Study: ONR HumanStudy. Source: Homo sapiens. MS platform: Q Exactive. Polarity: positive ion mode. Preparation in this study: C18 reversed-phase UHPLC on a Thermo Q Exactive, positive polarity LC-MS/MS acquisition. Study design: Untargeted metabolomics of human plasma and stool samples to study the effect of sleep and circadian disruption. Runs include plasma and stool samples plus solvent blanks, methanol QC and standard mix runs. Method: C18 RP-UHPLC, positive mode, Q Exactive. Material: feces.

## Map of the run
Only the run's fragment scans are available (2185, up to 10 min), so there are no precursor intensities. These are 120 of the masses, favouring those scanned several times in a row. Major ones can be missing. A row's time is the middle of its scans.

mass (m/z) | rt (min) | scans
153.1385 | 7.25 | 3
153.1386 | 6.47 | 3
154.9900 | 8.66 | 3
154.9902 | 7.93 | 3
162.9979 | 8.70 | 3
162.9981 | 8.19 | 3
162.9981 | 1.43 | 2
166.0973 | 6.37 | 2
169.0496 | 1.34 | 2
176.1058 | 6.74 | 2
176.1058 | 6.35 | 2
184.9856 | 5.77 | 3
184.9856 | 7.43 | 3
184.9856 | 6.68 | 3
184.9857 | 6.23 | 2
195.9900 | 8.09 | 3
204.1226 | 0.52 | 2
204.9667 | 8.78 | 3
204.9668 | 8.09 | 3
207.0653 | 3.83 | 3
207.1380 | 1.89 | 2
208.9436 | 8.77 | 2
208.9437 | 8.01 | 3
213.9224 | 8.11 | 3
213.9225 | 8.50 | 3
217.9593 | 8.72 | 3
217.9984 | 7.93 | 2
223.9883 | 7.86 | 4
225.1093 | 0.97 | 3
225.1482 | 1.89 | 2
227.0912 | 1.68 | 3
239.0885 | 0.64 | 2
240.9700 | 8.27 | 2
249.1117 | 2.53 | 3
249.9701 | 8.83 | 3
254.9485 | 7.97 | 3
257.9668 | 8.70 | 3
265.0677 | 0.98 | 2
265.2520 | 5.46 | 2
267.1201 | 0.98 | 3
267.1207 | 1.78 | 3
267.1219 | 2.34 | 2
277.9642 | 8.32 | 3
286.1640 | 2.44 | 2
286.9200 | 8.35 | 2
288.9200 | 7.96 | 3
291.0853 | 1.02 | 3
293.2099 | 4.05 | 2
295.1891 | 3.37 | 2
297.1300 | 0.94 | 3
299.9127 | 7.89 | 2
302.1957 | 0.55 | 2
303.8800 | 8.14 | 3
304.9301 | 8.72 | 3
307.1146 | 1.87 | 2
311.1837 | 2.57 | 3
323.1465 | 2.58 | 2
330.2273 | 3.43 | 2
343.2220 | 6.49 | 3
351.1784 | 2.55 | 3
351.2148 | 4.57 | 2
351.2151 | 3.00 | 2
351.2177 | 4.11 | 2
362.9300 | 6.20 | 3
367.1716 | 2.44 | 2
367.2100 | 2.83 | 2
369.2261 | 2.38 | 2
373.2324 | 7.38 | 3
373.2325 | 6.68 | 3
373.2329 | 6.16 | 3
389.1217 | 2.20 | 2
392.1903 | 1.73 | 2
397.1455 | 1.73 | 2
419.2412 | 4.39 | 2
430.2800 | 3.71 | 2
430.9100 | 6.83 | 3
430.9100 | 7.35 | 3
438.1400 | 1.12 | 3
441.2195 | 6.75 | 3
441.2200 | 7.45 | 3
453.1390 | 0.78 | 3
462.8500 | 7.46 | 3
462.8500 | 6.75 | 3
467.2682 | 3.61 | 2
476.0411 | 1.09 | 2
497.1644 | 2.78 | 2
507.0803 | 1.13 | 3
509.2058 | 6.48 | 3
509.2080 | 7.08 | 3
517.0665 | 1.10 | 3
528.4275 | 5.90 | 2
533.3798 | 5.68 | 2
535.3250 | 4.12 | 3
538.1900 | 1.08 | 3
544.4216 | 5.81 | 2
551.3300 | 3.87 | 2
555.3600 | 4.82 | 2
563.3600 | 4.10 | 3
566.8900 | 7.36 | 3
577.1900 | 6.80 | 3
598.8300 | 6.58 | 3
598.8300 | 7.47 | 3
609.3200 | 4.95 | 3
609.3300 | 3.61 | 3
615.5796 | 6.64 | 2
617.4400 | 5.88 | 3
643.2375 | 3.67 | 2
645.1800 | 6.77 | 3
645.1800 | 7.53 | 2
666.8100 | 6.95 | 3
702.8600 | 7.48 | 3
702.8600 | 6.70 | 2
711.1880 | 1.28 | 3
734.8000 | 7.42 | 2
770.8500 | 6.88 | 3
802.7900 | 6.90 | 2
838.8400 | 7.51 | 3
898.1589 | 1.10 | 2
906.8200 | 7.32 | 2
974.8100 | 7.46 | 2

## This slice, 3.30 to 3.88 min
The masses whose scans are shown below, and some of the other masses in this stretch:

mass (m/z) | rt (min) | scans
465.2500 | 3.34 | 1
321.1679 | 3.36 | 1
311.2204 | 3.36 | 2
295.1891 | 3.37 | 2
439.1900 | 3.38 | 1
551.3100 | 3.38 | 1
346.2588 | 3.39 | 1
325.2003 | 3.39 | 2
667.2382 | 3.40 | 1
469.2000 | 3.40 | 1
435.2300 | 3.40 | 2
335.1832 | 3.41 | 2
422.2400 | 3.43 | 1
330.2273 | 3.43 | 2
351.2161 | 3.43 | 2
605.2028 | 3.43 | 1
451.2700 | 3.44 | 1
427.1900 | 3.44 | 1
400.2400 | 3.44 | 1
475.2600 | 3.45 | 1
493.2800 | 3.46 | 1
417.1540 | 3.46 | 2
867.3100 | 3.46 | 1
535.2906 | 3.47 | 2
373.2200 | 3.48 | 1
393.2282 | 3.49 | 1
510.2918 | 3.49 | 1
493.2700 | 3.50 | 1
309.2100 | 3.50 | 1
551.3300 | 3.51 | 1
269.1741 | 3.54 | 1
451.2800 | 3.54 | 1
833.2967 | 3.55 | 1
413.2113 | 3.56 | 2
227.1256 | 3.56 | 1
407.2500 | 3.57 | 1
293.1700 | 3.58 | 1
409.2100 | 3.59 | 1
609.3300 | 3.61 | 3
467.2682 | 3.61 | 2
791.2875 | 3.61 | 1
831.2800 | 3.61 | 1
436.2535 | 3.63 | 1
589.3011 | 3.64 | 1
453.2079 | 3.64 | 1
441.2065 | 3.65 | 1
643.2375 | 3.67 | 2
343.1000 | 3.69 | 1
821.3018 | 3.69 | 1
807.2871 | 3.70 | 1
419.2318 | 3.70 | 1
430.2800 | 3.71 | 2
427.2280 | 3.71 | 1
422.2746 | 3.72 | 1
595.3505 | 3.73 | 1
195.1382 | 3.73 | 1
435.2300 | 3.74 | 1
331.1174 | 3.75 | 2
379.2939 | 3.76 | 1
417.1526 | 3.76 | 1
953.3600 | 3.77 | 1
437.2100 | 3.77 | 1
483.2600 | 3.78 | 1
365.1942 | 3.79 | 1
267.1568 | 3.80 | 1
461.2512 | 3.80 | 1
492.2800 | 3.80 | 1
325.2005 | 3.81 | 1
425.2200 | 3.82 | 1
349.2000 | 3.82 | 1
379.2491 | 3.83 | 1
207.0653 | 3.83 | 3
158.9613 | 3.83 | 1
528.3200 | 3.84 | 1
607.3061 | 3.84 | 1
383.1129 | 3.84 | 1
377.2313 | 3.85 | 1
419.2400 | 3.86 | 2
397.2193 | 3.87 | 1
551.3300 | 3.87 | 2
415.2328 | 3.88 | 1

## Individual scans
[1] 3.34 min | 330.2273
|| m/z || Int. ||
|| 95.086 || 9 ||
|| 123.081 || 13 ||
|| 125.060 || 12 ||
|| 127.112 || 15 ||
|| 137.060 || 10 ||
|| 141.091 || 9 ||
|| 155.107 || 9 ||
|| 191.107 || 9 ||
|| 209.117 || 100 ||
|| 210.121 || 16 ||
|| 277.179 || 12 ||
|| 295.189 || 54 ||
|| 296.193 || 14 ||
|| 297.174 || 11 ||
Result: Ion C17H32NO5+, likely [M+NH4]+ of C17H28O5; structure open. Much of the strong signal is not assigned to this ion.

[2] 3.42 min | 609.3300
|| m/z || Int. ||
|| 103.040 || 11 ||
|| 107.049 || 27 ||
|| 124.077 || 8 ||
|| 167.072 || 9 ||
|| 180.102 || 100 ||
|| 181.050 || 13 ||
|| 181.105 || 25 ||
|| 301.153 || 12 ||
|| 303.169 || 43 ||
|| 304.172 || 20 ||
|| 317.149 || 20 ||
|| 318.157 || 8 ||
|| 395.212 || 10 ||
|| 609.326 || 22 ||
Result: Ion C33H45N4O7+, likely [M+H]+ of C33H44N4O7; structure open. This scan alone may not settle the call.
Fragment ions: 103.040 C4H7O3+; 107.049 C7H7O+; 180.102 C10H14NO2+; 301.153 C17H21N2O3+; 303.169 C17H23N2O3+; 317.149 C17H21N2O4+; 609.326 precursor
Chance of each structure for C33H44N4O7 [M+H]+: CCC1=C(C)C(Cc2[nH]c(Cc3[nH]c(CC4NC(=O)C(C)=C4CCO)c(C)c3CCC(=O)O)c(CCC(=O)O)c2C)NC1=O, p=0.22; CC=C1C(=O)NC(Cc2[nH]c(Cc3[nH]c(=CC4NC(=O)C(C)C4CC)c(=CO)c3CCC(=O)O)c(CCC(=O)O)c2C)C1C, p=0.03; CCC1C(=O)NC(Cc2[nH]c(Cc3[nH]c(C=C4NC(=O)C(C)C4CC)c(C)c3CCC(=O)O)c(CCC(=O)O)c2C)C1=CO, p=0.03; other, p=0.72

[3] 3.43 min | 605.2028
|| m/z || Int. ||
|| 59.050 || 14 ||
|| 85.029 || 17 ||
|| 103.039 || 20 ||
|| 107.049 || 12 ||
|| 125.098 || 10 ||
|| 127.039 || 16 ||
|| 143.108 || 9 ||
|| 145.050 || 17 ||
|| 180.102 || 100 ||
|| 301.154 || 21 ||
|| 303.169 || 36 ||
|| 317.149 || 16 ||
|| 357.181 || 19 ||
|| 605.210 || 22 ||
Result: Tentative formulas, best first: C21H37N2O18+ 0.15. Small ions: 103.039 C4H7O3+, 85.029 C4H5O2+, 59.050 C3H7O+.

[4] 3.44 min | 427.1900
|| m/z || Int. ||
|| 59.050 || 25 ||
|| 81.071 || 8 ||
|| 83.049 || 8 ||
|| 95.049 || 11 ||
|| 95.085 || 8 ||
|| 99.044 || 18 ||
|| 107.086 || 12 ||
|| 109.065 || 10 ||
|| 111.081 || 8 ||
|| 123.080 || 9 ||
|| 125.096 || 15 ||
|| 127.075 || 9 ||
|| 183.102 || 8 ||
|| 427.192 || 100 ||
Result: Tentative formulas, best first: C28H27O4+ 0.31. Small ions: 107.086 C8H11+, 95.085 C7H11+, 81.071 C6H9+, 59.050 C3H7O+.

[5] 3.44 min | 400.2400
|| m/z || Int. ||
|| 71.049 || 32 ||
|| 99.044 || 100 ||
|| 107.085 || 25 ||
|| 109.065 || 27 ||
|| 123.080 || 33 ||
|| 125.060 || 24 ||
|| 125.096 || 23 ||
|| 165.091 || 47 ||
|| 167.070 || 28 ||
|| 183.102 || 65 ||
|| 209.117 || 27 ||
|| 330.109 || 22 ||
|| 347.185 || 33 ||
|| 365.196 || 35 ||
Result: Small ions: 107.085 C8H11+.

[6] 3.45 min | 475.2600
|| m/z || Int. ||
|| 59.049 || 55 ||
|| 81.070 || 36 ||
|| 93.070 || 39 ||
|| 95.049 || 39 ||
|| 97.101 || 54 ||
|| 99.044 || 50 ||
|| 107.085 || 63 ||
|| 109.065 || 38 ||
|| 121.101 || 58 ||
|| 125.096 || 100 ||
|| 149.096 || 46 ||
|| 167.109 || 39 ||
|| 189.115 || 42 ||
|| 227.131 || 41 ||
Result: Tentative formulas, best first: C29H35N2O4+ 0.09. Small ions: 121.101 C9H13+, 107.085 C8H11+, 97.101 C7H13+, 93.070 C7H9+, 81.070 C6H9+, 59.049 C3H7O+.

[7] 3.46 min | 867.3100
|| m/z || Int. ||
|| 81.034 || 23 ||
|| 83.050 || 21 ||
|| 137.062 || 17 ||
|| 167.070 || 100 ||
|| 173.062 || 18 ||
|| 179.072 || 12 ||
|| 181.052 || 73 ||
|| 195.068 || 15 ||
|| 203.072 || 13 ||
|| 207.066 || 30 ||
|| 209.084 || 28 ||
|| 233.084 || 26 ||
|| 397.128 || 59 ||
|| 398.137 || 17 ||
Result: Small ions: 83.050 C5H7O+, 81.034 C5H5O+.

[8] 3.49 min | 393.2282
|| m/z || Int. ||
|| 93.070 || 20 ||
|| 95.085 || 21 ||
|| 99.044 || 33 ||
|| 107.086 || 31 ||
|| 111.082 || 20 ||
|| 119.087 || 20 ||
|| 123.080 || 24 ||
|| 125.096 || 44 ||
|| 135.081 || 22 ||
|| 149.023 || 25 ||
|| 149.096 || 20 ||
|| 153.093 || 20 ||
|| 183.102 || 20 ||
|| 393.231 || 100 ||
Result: Tentative formulas, best first: C22H33O6+ 0.23. Small ions: 111.082 C7H11O+, 107.086 C8H11+, 95.085 C7H11+, 93.070 C7H9+.

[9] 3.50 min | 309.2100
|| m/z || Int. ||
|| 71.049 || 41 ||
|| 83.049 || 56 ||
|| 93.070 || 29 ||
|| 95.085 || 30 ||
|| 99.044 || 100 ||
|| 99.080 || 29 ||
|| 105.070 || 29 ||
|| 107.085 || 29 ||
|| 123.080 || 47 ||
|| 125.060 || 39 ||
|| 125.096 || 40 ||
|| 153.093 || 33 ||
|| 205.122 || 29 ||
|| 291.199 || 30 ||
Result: Losses from the precursor: H2O to 291.199. Small ions: 107.085 C8H11+, 105.070 C8H9+, 95.085 C7H11+, 93.070 C7H9+.

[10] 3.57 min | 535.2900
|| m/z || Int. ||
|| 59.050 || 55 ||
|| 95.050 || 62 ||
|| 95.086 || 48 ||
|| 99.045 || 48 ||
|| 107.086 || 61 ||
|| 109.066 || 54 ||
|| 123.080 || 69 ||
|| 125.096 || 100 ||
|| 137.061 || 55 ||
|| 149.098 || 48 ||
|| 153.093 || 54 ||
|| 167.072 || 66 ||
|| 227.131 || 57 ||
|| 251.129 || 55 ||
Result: Small ions: 109.066 C7H9O+, 107.086 C8H11+, 99.045 C5H7O2+, 95.086 C7H11+, 95.050 C6H7O+, 59.050 C3H7O+.

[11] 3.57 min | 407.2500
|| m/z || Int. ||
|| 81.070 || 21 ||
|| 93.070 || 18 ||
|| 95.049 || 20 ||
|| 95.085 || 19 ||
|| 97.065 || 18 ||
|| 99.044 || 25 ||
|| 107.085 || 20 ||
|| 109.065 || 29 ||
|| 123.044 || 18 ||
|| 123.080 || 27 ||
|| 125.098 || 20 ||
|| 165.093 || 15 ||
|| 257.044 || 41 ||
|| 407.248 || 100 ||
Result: Small ions: 107.085 C8H11+, 95.085 C7H11+, 93.070 C7H9+, 81.070 C6H9+.

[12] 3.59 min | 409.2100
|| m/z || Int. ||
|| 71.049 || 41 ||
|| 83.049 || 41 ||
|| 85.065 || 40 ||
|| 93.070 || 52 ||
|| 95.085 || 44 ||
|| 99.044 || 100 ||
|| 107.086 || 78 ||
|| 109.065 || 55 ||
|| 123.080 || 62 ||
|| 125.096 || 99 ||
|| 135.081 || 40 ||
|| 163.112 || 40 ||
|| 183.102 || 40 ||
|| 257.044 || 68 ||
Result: Small ions: 107.086 C8H11+, 95.085 C7H11+, 93.070 C7H9+.

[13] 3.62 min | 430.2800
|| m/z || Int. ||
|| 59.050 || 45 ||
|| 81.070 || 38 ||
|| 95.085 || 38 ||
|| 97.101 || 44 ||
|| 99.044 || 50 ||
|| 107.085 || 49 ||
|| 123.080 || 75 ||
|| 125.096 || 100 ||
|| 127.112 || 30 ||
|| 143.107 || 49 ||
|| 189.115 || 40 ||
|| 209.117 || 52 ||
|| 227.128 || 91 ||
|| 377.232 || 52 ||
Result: Composition C22H40NO7+; not identified further.
Fragment ions: 59.050 C3H7O+; 81.070 C6H9+; 95.085 C7H11+; 97.101 C7H13+; 99.044 C5H7O2+; 107.085 C8H11+; 127.112 C8H15O+; 143.107 C8H15O2+; 209.117 C12H17O3+; 227.128 C12H19O4+; 377.232 C22H33O5+

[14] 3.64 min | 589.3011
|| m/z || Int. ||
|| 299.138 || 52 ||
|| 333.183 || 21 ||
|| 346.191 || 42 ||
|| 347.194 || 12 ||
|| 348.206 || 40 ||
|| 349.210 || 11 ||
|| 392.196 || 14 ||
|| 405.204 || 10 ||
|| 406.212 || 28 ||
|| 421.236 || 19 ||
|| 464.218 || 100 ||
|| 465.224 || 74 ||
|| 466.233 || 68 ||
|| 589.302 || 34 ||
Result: Ion C33H41N4O6+, likely [M+H]+ of C33H40N4O6; structure open.
Fragment ions: 299.138 C17H19N2O3+; 346.191 C22H24N3O+; 348.206 C22H26N3O+; 392.196 C23H26N3O3+; 406.212 C24H28N3O3+; 465.224 C28H33O6+; 466.233 C26H32N3O5+; 589.302 precursor
Chance of each structure for C33H40N4O6 [M+H]+: CC=C1C(=CC2=NC(=Cc3[nH]c(CC4NC(=O)C(CC)=C4C)c(C)c3CCC(=O)O)C(CCC(=O)O)=C2C)NC(=O)C1C (in silico), p=0.13; other, p=0.87

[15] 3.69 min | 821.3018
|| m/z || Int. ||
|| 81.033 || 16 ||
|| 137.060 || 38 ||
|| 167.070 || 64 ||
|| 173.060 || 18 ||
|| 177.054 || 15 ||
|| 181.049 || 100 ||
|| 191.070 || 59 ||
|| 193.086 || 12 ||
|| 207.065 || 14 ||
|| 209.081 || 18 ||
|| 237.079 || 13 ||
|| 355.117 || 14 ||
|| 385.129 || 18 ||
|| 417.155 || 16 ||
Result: Ion formula probably C43H49O16+.
Fragment ions: 81.033 C5H5O+; 137.060 C8H9O2+; 167.070 C9H11O3+; 173.060 C11H9O2+; 177.054 C10H9O3+; 181.049 C9H9O4+; 191.070 C11H11O3+; 193.086 C11H13O3+; 207.065 C11H11O4+; 209.081 C11H13O4+; 355.117 C20H19O6+; 385.129 C21H21O7+; 417.155 C22H25O8+

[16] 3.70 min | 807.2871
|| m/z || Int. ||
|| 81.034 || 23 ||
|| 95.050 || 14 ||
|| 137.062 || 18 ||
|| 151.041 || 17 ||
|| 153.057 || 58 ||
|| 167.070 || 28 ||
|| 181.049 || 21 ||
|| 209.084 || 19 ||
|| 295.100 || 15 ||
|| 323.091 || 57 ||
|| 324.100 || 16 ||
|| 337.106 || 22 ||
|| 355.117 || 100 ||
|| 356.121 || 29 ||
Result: Small ions: 95.050 C6H7O+, 81.034 C5H5O+.

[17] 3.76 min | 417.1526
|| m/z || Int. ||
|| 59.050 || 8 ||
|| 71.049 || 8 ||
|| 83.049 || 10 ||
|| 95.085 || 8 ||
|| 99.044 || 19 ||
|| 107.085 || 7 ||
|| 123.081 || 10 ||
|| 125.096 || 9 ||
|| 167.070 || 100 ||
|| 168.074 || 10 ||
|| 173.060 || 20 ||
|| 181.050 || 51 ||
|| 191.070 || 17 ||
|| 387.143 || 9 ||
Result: Ion C22H25O8+, likely [M+H]+ of C22H24O8; structure open.
Fragment ions: 59.050 C3H7O+; 71.049 C4H7O+; 83.049 C5H7O+; 95.085 C7H11+; 99.044 C5H7O2+; 107.085 C8H11+; 167.070 C9H11O3+; 173.060 C11H9O2+; 181.050 C9H9O4+; 191.070 C11H11O3+; 387.143 C21H23O7+
Chance of each structure: COc1cc(C2OCC3C(c4cc(OC)c5c(c4)OCO5)OCC23)cc(OC)c1O as [M+H]+, p=0.07; COc1cc(C2OCC3C(c4cc(OC)c(O)c(OC)c4)OCC23)cc(C=O)c1O as [M+H]+, p=0.04; Ciwujiatone, COc1cc(C(=O)C2COC(c3cc(OC)c(O)c(OC)c3)C2CO)cc(OC)c1O as [M+H-H2O]+, p=0.04; 1-Acetoxypinoresinol, COc1cc(C2OCC3(OC(C)=O)C(c4ccc(O)c(OC)c4)OCC23)ccc1O as [M+H]+, p=0.04; other, p=0.81

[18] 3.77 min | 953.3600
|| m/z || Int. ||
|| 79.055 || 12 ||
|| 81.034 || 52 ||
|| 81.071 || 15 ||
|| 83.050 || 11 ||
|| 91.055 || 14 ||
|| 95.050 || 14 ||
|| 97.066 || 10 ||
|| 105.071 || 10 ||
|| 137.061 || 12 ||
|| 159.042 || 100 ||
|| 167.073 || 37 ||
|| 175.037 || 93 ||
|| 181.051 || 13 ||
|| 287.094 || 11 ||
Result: Small ions: 105.071 C8H9+, 97.066 C6H9O+, 91.055 C7H7+, 81.071 C6H9+, 79.055 C6H7+.

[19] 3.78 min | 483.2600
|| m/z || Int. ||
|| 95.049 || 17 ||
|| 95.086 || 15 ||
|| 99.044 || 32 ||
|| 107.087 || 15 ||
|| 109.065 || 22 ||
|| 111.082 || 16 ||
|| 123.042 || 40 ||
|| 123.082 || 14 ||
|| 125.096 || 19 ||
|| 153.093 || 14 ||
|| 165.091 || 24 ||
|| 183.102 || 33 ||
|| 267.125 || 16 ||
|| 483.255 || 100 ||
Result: Small ions: 111.082 C7H11O+, 107.087 C8H11+, 95.086 C7H11+.

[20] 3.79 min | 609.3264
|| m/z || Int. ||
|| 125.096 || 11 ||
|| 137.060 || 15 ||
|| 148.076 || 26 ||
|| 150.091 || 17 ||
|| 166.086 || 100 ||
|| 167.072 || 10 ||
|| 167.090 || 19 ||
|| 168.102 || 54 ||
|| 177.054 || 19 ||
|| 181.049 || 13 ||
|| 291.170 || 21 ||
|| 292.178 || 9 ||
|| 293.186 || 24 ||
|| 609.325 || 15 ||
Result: Ion C33H45N4O7+, likely [M+H]+ of C33H44N4O7; structure open.
Fragment ions: 137.060 C8H9O2+; 148.076 C9H10NO+; 150.091 C9H12NO+; 166.086 C9H12NO2+; 168.102 C9H14NO2+; 177.054 C10H9O3+; 181.049 C9H9O4+; 291.170 C16H23N2O3+; 293.186 C16H25N2O3+; 609.325 precursor
Chance of each structure for C33H44N4O7 [M+H]+: CCC1=C(C)C(Cc2[nH]c(Cc3[nH]c(CC4NC(=O)C(C)=C4CCO)c(C)c3CCC(=O)O)c(CCC(=O)O)c2C)NC1=O, p=0.10; other, p=0.90

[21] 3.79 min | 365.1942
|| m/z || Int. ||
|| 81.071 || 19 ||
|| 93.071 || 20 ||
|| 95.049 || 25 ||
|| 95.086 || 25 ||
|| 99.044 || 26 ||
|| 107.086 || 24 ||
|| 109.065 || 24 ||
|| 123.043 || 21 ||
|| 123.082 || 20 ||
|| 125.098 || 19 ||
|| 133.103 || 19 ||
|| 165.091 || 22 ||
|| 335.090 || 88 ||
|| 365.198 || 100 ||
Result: Ion formula probably C20H29O6+.
Fragment ions: 81.071 C6H9+; 93.071 C7H9+; 95.049 C6H7O+; 95.086 C7H11+; 99.044 C5H7O2+; 107.086 C8H11+; 109.065 C7H9O+; 165.091 C10H13O2+; 365.198 precursor

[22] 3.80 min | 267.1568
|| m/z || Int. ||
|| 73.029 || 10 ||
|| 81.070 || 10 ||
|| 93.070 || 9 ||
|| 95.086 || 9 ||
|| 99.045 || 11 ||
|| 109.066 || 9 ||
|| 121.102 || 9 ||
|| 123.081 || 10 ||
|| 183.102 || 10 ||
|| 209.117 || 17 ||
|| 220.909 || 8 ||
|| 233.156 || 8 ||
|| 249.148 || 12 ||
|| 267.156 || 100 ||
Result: Tentative formulas, best first: C15H23O4+ 0.71. Assuming C15H23O4+: assigned ions: 249.148 C15H21O3+, 209.117 C12H17O3+, 183.102 C10H15O3+, 121.102 C9H13+, 109.066 C7H9O+, 99.045 C5H7O2+, 95.086 C7H11+, 93.070 C7H9+, 81.070 C6H9+, 73.029 C3H5O2+. Losses from the precursor: H2O to 249.148.

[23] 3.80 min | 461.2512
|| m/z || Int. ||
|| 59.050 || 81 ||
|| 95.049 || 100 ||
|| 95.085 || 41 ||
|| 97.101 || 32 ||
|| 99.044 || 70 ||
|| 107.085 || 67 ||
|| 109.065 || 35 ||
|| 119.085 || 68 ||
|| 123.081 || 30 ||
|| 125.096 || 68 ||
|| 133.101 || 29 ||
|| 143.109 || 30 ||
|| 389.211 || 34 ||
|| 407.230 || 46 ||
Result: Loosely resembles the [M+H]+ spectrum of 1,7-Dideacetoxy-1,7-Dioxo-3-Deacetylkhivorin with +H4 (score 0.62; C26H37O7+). Tentative formulas, best first: C26H37O7+ 0.33. Small ions: 133.101 C10H13+, 119.085 C9H11+, 107.085 C8H11+, 97.101 C7H13+, 95.085 C7H11+, 59.050 C3H7O+.

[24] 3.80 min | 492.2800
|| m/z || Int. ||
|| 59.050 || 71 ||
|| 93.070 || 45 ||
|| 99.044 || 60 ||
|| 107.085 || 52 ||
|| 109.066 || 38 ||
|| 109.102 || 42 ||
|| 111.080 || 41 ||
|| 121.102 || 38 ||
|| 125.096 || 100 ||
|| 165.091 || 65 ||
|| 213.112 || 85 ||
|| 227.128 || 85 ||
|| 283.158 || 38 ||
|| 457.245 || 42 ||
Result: Ion formula probably C23H42NO10+. This scan alone may not settle the call.
Fragment ions: 59.050 C3H7O+; 93.070 C7H9+; 99.044 C5H7O2+; 107.085 C8H11+; 109.066 C7H9O+; 109.102 C8H13+; 111.080 C7H11O+; 121.102 C9H13+; 165.091 C10H13O2+; 213.112 C11H17O4+; 227.128 C12H19O4+; 457.245 C23H37O9+

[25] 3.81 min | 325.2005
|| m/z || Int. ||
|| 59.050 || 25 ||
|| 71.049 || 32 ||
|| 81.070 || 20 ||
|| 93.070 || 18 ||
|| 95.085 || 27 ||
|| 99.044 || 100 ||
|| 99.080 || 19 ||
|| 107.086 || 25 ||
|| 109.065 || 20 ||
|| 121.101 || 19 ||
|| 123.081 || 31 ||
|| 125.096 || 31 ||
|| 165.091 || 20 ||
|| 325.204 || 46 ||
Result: Composition C18H29O5+; not identified further.
Fragment ions: 59.050 C3H7O+; 71.049 C4H7O+; 81.070 C6H9+; 93.070 C7H9+; 95.085 C7H11+; 99.044 C5H7O2+; 99.080 C6H11O+; 107.086 C8H11+; 109.065 C7H9O+; 121.101 C9H13+; 165.091 C10H13O2+; 325.204 precursor

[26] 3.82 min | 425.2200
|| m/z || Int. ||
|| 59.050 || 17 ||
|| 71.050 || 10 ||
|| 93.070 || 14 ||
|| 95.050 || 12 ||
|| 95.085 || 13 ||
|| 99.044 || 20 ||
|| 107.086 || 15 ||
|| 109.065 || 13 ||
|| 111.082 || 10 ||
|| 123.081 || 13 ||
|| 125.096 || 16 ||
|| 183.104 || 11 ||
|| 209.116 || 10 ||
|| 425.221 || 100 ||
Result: Small ions: 111.082 C7H11O+, 107.086 C8H11+, 95.085 C7H11+, 95.050 C6H7O+, 93.070 C7H9+, 71.050 C4H7O+, 59.050 C3H7O+.

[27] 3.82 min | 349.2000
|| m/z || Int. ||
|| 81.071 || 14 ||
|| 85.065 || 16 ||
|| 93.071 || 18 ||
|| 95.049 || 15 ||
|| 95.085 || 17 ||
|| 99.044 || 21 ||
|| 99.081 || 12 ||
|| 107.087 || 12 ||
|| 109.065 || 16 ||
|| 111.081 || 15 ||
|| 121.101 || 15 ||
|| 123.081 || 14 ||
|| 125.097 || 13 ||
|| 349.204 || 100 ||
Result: Ion formula probably C20H29O5+. This scan alone may not settle the call.
Fragment ions: 81.071 C6H9+; 85.065 C5H9O+; 93.071 C7H9+; 95.049 C6H7O+; 95.085 C7H11+; 99.044 C5H7O2+; 99.081 C6H11O+; 107.087 C8H11+; 109.065 C7H9O+; 111.081 C7H11O+; 121.101 C9H13+; 349.204 precursor

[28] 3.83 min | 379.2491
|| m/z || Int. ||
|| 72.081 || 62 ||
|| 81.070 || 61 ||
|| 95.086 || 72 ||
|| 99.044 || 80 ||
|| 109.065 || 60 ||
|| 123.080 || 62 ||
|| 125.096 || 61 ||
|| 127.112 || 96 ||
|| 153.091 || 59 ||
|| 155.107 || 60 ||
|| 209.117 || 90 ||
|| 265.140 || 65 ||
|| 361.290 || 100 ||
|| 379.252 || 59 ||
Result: Composition C22H35O5+; not identified further.
Fragment ions: 81.070 C6H9+; 95.086 C7H11+; 99.044 C5H7O2+; 109.065 C7H9O+; 127.112 C8H15O+; 153.091 C9H13O2+; 155.107 C9H15O2+; 209.117 C12H17O3+; 379.252 precursor

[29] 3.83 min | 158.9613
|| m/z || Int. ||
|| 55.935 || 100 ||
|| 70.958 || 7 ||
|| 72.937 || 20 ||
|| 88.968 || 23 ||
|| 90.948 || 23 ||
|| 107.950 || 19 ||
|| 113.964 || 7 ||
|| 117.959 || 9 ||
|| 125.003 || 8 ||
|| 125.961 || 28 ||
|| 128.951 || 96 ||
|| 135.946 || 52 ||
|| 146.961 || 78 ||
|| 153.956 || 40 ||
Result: Likely inorganic or metal-containing ion.

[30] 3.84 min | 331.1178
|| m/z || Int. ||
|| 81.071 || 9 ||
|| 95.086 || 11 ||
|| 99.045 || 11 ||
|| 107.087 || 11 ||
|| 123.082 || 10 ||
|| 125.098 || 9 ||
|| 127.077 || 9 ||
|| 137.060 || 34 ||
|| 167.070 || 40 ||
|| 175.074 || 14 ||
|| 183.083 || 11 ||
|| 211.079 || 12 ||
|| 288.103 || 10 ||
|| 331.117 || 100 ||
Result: Composition C18H19O6+; not identified further.
Fragment ions: 81.071 C6H9+; 95.086 C7H11+; 99.045 C5H7O2+; 107.087 C8H11+; 137.060 C8H9O2+; 167.070 C9H11O3+; 331.117 precursor

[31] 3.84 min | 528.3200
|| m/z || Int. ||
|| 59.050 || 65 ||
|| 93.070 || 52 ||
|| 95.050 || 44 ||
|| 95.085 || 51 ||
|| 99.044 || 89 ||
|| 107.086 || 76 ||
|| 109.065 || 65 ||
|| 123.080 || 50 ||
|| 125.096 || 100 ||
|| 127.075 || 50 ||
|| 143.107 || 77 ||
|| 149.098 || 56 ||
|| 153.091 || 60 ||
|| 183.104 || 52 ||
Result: Ion formula probably C27H46NO9+. This scan alone may not settle the call.
Fragment ions: 59.050 C3H7O+; 93.070 C7H9+; 95.050 C6H7O+; 95.085 C7H11+; 99.044 C5H7O2+; 107.086 C8H11+; 109.065 C7H9O+; 127.075 C7H11O2+; 143.107 C8H15O2+; 153.091 C9H13O2+

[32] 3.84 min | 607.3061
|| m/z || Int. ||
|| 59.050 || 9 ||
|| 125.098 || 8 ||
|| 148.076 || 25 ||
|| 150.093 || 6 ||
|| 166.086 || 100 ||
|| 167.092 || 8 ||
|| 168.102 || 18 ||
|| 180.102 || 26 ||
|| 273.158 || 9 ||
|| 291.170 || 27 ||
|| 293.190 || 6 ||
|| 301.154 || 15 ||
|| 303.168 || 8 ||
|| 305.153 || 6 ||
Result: Ion formula probably C33H43N4O7+. This scan alone may not settle the call.
Fragment ions: 59.050 C3H7O+; 148.076 C9H10NO+; 166.086 C9H12NO2+; 168.102 C9H14NO2+; 180.102 C10H14NO2+; 273.158 C16H21N2O2+; 291.170 C16H23N2O3+; 293.190 C21H25O+; 301.154 C17H21N2O3+; 305.153 C21H21O2+

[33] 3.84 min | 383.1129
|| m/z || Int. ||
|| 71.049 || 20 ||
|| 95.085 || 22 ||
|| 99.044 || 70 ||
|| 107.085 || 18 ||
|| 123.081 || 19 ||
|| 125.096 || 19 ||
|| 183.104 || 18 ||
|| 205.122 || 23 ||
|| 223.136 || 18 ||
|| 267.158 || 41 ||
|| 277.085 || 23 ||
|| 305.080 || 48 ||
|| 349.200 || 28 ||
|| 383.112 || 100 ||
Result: Ion C21H19O7+, likely [M+H]+ of C21H18O7; structure open.
Fragment ions: 71.049 C4H7O+; 95.085 C7H11+; 99.044 C5H7O2+; 107.085 C8H11+; 277.085 C18H13O3+; 305.080 C19H13O4+; 383.112 precursor

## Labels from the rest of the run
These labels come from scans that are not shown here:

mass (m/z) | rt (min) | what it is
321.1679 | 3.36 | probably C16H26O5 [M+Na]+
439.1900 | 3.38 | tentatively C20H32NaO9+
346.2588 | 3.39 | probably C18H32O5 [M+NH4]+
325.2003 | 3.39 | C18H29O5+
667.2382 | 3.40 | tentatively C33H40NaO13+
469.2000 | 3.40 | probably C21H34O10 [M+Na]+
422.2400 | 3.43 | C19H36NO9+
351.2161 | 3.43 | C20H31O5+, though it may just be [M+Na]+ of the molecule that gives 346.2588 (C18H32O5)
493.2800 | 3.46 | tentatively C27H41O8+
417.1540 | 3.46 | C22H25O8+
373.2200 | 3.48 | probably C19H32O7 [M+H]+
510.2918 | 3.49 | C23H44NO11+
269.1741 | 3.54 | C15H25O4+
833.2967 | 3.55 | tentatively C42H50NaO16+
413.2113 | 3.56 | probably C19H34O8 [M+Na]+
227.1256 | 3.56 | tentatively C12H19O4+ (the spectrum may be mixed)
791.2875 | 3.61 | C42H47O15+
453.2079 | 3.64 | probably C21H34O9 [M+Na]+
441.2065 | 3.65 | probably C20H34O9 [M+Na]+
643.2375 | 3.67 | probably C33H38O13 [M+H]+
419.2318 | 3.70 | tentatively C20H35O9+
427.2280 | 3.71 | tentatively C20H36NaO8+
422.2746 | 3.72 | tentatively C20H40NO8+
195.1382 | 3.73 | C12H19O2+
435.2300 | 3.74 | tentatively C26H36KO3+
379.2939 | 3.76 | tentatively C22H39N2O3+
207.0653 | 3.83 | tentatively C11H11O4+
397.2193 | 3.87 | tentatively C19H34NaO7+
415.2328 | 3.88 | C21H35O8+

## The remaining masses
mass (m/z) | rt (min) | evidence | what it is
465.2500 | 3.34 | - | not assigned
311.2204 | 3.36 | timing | probably [M+H-H2O]+ of the molecule that gives 346.2588 (C18H32O5)
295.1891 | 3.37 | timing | probably [M+H-H2O]+ of the molecule that gives 330.2273 (C17H28O5)
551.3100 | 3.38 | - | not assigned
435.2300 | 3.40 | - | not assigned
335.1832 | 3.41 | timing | probably [M+Na]+ of the molecule that gives 330.2273 (C17H28O5)
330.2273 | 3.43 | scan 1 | probably C17H28O5 [M+NH4]+ (the spectrum may be mixed)
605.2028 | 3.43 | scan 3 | not assigned
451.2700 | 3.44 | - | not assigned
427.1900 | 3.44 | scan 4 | not assigned
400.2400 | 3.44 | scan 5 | not assigned
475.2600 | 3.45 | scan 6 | not assigned
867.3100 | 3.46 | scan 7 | not assigned
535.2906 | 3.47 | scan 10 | not assigned
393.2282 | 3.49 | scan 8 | not assigned
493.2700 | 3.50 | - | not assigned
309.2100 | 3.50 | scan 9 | not assigned
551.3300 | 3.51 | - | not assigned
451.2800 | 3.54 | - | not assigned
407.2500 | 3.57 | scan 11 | not assigned
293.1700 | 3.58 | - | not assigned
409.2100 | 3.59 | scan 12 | not assigned
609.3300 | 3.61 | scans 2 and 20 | probably C33H44N4O7 [M+H]+
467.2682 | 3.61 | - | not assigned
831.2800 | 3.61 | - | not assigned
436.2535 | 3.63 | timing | probably [M+NH4]+ of the molecule that gives 441.2065 (C20H34O9)
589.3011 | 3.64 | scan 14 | probably C33H40N4O6 [M+H]+
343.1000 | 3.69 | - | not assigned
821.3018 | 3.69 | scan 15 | tentatively C43H49O16+
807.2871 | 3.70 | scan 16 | not assigned
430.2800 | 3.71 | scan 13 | C22H40NO7+
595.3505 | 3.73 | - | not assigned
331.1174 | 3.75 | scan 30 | C18H19O6+
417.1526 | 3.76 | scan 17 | probably C22H24O8 [M+H]+
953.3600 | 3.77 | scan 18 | not assigned
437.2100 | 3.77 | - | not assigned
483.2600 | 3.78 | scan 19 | not assigned
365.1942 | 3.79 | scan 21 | tentatively C20H29O6+
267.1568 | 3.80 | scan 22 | not assigned
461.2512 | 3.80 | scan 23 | not assigned
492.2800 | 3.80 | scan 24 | tentatively C23H42NO10+
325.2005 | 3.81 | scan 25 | C18H29O5+
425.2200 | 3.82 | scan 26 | not assigned
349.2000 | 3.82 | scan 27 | tentatively C20H29O5+
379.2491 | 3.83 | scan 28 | C22H35O5+
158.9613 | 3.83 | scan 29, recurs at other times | probably an inorganic or metal-containing ion (perhaps background, or a peak's tail)
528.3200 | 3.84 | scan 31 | tentatively C27H46NO9+
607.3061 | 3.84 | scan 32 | tentatively C33H43N4O7+
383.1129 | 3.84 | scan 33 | probably C21H18O7 [M+H]+
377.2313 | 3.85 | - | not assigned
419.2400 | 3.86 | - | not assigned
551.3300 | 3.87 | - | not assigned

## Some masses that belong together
- At 3.39 min, 2 masses probably come from one molecule, C18H32O5: 346.2588 [M+NH4]+ and 311.2204 [M+H-H2O]+.
- At 3.43 min, 3 masses probably come from one molecule, C17H28O5: 330.2273 [M+NH4]+, 335.1832 [M+Na]+ and 295.1891 [M+H-H2O]+.
- At 3.65 min, 2 masses probably come from one molecule, C20H34O9: 441.2065 [M+Na]+ and 436.2535 [M+NH4]+.